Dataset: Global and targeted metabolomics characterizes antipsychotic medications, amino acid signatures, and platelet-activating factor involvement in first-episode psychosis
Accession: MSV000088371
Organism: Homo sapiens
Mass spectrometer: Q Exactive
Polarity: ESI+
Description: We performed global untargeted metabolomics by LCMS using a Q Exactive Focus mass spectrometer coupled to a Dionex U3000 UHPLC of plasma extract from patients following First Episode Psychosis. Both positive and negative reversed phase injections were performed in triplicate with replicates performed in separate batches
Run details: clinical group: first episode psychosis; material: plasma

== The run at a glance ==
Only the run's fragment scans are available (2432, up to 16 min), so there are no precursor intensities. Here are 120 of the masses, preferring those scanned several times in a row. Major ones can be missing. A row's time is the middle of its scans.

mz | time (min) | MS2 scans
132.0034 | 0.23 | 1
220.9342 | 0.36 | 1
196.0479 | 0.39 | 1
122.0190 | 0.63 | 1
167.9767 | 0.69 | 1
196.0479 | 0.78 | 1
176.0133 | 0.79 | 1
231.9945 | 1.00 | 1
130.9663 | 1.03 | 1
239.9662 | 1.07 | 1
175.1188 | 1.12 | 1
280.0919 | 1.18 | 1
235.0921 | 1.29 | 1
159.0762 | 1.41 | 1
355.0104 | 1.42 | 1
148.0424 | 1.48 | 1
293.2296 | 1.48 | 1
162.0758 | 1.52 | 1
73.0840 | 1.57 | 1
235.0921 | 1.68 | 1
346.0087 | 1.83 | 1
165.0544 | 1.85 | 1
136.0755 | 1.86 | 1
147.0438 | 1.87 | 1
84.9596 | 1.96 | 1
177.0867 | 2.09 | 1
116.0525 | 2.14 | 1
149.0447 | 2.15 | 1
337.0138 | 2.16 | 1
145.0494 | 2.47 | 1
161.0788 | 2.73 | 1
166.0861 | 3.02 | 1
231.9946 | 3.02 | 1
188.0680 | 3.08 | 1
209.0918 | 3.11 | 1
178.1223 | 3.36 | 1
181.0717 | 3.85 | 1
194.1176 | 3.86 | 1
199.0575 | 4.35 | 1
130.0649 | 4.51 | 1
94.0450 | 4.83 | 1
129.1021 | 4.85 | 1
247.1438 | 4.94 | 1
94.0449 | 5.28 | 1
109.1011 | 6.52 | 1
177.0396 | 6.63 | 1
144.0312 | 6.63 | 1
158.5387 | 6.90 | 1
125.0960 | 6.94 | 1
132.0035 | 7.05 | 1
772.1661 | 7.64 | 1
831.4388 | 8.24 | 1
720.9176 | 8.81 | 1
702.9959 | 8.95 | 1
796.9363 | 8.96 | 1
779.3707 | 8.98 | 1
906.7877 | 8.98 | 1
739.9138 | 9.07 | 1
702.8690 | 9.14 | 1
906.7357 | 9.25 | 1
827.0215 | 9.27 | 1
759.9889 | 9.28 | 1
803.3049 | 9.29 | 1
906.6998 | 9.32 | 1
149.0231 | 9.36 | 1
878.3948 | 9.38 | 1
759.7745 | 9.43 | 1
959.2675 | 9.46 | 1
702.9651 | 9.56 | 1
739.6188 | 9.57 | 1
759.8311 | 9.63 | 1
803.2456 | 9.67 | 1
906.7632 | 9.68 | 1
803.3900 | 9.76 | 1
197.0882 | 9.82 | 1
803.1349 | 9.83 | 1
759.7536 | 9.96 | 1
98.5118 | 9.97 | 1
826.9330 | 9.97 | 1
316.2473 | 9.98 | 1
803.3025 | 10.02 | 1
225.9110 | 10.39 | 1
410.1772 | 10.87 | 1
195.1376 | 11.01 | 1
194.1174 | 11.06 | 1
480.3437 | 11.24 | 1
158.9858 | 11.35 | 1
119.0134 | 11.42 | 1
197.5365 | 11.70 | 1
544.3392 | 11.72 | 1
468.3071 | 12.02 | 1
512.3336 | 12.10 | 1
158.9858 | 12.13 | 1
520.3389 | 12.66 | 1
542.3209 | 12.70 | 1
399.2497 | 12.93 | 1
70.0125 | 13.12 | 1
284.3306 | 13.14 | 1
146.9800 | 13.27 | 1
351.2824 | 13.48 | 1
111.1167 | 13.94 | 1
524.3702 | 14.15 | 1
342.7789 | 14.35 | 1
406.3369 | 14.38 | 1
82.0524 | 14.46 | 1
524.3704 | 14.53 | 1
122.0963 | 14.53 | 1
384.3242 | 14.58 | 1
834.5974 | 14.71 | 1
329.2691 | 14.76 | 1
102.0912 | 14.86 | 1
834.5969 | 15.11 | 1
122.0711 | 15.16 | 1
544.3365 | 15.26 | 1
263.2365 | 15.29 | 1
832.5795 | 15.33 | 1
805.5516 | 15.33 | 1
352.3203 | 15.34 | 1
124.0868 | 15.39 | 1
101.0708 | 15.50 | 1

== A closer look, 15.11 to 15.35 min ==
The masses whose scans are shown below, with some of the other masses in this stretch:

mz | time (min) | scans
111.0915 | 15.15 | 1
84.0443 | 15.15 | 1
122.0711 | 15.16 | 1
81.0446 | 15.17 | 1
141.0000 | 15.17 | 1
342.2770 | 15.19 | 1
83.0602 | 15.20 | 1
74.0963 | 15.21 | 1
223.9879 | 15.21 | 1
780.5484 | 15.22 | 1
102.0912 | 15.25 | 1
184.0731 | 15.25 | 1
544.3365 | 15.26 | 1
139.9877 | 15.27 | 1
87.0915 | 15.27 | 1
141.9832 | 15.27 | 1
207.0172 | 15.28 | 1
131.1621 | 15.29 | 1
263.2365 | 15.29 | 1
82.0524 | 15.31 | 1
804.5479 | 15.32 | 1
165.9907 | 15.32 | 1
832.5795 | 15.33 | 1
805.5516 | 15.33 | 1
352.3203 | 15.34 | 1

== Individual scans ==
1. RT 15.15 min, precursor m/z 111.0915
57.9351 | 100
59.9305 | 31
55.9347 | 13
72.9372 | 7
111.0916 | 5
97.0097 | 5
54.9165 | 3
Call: Ion formula probably C6H11N2+. Much of the strong signal is not assigned to this ion.

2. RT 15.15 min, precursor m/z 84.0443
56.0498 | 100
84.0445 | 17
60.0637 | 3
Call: Ion formula C4H6NO+; adduct and structure open. A better scan would help confirm this.
Annotated peaks:
84.0445 = C4H6NO+ (precursor)
56.0498 = C3H6N+ loss of CO

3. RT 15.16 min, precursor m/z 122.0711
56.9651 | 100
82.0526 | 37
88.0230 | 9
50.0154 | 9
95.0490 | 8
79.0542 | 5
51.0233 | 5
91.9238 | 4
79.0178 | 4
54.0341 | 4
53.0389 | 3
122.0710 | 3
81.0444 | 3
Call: Ion formula C6H8N3+; adduct and structure open. A better scan would help confirm this. Much of the strong signal is not assigned to this ion.

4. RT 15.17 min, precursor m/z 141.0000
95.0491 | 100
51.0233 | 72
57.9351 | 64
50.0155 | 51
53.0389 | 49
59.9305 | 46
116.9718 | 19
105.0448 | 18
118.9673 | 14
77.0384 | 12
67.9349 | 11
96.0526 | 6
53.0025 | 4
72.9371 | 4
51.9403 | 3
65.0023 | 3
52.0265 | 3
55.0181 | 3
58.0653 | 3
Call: Ion formula C6H5O2S+; adduct and structure open. Much of the strong signal is not assigned to this ion.

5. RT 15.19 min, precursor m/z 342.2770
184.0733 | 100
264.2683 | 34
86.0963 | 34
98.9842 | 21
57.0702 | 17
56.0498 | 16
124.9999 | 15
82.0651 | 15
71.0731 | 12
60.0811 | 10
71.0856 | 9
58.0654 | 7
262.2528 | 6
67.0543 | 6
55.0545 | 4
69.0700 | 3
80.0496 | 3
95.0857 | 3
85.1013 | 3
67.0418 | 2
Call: Small ions: 86.0963 C5H12N+, 82.0651 C5H8N+, 71.0856 C5H11+, 67.0543 C5H7+, 60.0811 C3H10N+, 58.0654 C3H8N+, 57.0702 C4H9+, 56.0498 C3H6N+.

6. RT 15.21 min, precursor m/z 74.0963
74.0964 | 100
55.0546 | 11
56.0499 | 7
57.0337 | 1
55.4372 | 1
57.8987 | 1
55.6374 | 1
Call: Ion formula probably C4H12N+.

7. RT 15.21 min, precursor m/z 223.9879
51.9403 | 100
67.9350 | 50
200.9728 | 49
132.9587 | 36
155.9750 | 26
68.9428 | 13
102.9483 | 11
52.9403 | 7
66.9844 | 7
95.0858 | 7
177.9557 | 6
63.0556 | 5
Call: Reads as inorganic or metal-containing ion.

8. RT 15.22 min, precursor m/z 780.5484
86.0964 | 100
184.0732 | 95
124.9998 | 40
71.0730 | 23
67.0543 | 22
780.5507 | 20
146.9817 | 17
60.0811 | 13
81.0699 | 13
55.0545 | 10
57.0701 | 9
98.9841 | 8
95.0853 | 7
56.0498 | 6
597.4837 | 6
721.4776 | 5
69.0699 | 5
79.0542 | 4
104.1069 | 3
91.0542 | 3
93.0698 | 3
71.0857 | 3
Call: Tentatively the lipid PC 36:5 (C44H78NO8P, [M+H]+).
Annotated peaks:
780.5507 = C44H79NO8P+ (precursor)
721.4776 = C41H70O8P+ loss of C3H9N
597.4837 = C32H70O7P+
184.0732 = C5H15NO4P+
124.9998 = C2H6O4P+
98.9841 = H4O4P+
95.0853 = C7H11+
86.0964 = C5H12N+
81.0699 = C6H9+
79.0542 = C6H7+
69.0699 = C5H9+
67.0543 = C5H7+
60.0811 = C3H10N+
57.0701 = C4H9+
56.0498 = C3H6N+
55.0545 = C4H7+

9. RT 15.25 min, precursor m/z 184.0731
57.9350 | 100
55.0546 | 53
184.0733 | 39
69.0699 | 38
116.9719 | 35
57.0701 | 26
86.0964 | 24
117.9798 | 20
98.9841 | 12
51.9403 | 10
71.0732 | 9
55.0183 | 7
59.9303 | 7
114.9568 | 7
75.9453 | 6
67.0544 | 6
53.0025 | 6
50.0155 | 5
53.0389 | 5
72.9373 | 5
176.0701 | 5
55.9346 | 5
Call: Ion formula C5H15NO4P+; adduct and structure open. A better scan would help confirm this.

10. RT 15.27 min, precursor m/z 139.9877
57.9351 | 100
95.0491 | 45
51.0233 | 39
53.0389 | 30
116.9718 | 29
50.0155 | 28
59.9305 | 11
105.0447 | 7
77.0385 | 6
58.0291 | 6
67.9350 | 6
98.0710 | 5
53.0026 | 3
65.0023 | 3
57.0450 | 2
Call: No annotation.

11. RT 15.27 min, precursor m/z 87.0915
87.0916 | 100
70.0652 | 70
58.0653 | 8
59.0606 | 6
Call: Tentatively Piperazine, C1CNCCN1 (C4H10N2, [M+H]+).
Structure candidates for C4H10N2 [M+H]+, most likely first:
Piperazine, C1CNCCN1 (0.70)
pyrrolidin-3-amine, NC1CCNC1 (0.04)
other (0.26)
Annotated peaks:
87.0916 = C4H11N2+ (precursor)
70.0652 = C4H8N+ loss of NH3
59.0606 = C2H7N2+ loss of C2H4
58.0653 = C3H8N+ loss of CH3N

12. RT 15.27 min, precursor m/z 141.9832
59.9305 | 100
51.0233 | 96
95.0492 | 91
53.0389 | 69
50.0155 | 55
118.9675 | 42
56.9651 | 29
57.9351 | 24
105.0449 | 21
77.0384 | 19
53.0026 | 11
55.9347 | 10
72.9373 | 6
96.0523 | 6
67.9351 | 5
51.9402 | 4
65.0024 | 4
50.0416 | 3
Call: No confident match or formula.

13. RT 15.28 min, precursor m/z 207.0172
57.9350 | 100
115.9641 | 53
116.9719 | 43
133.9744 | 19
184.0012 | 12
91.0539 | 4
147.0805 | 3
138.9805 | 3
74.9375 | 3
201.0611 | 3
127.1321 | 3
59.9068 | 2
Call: Reads as inorganic or metal-containing ion.

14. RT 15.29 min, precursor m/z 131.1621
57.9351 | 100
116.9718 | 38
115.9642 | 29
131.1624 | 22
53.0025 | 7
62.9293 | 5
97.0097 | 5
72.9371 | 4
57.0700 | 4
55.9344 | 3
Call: Reads as inorganic or metal-containing ion.

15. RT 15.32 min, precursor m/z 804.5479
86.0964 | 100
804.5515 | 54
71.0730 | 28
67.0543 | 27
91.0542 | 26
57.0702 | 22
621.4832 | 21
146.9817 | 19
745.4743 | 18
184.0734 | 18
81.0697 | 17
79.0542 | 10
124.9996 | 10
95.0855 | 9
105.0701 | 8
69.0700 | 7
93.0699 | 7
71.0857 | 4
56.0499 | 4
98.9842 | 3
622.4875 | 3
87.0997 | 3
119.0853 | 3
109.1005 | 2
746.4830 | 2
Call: Precursor loses C3H9N to 745.4743. Small ions: 105.0701 C8H9+, 95.0855 C7H11+, 93.0699 C7H9+, 91.0542 C7H7+, 86.0964 C5H12N+, 81.0697 C6H9+, 79.0542 C6H7+, 69.0700 C5H9+, 67.0543 C5H7+, 57.0702 C4H9+. Commonly read as 91.0542 (benzyl or tropylium), though other structures fit. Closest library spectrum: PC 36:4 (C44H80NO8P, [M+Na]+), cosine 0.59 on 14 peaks; too weak to name it.

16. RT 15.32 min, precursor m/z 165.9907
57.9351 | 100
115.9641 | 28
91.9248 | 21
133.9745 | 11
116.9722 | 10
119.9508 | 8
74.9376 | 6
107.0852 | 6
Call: Reads as inorganic or metal-containing ion.

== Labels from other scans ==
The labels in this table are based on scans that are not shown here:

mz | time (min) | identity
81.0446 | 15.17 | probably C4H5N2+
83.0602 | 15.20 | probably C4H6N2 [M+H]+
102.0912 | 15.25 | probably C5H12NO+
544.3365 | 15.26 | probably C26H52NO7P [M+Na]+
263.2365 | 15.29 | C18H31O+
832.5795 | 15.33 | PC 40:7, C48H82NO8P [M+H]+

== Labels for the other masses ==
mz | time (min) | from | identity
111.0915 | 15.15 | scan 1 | tentatively C6H11N2+ (the spectrum may be mixed)
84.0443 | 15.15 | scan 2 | probably C4H6NO+
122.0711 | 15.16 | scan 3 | probably C6H8N3+ (the spectrum may be mixed)
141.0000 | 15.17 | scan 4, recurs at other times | probably C6H5O2S+ (the spectrum may be mixed) (perhaps background, or a peak's tail)
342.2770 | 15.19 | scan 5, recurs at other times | unassigned (perhaps background, or a peak's tail)
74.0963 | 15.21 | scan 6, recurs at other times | tentatively C4H12N+ (perhaps background, or a peak's tail)
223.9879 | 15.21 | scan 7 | probably an inorganic or metal-containing ion
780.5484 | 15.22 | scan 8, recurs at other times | tentatively PC 36:5, C44H78NO8P [M+H]+ (perhaps background, or a peak's tail)
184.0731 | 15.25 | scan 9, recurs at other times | probably C5H15NO4P+ (perhaps background, or a peak's tail)
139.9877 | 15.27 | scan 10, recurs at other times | unassigned (perhaps background, or a peak's tail)
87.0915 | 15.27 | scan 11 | tentatively Piperazine, C4H10N2 [M+H]+
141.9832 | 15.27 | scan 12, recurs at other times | unassigned (perhaps background, or a peak's tail)
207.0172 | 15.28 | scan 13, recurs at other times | probably an inorganic or metal-containing ion (perhaps background, or a peak's tail)
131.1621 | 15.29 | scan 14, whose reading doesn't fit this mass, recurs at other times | unassigned (perhaps background, or a peak's tail)
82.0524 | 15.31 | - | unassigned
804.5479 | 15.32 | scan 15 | unassigned
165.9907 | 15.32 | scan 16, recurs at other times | probably an inorganic or metal-containing ion (perhaps background, or a peak's tail)
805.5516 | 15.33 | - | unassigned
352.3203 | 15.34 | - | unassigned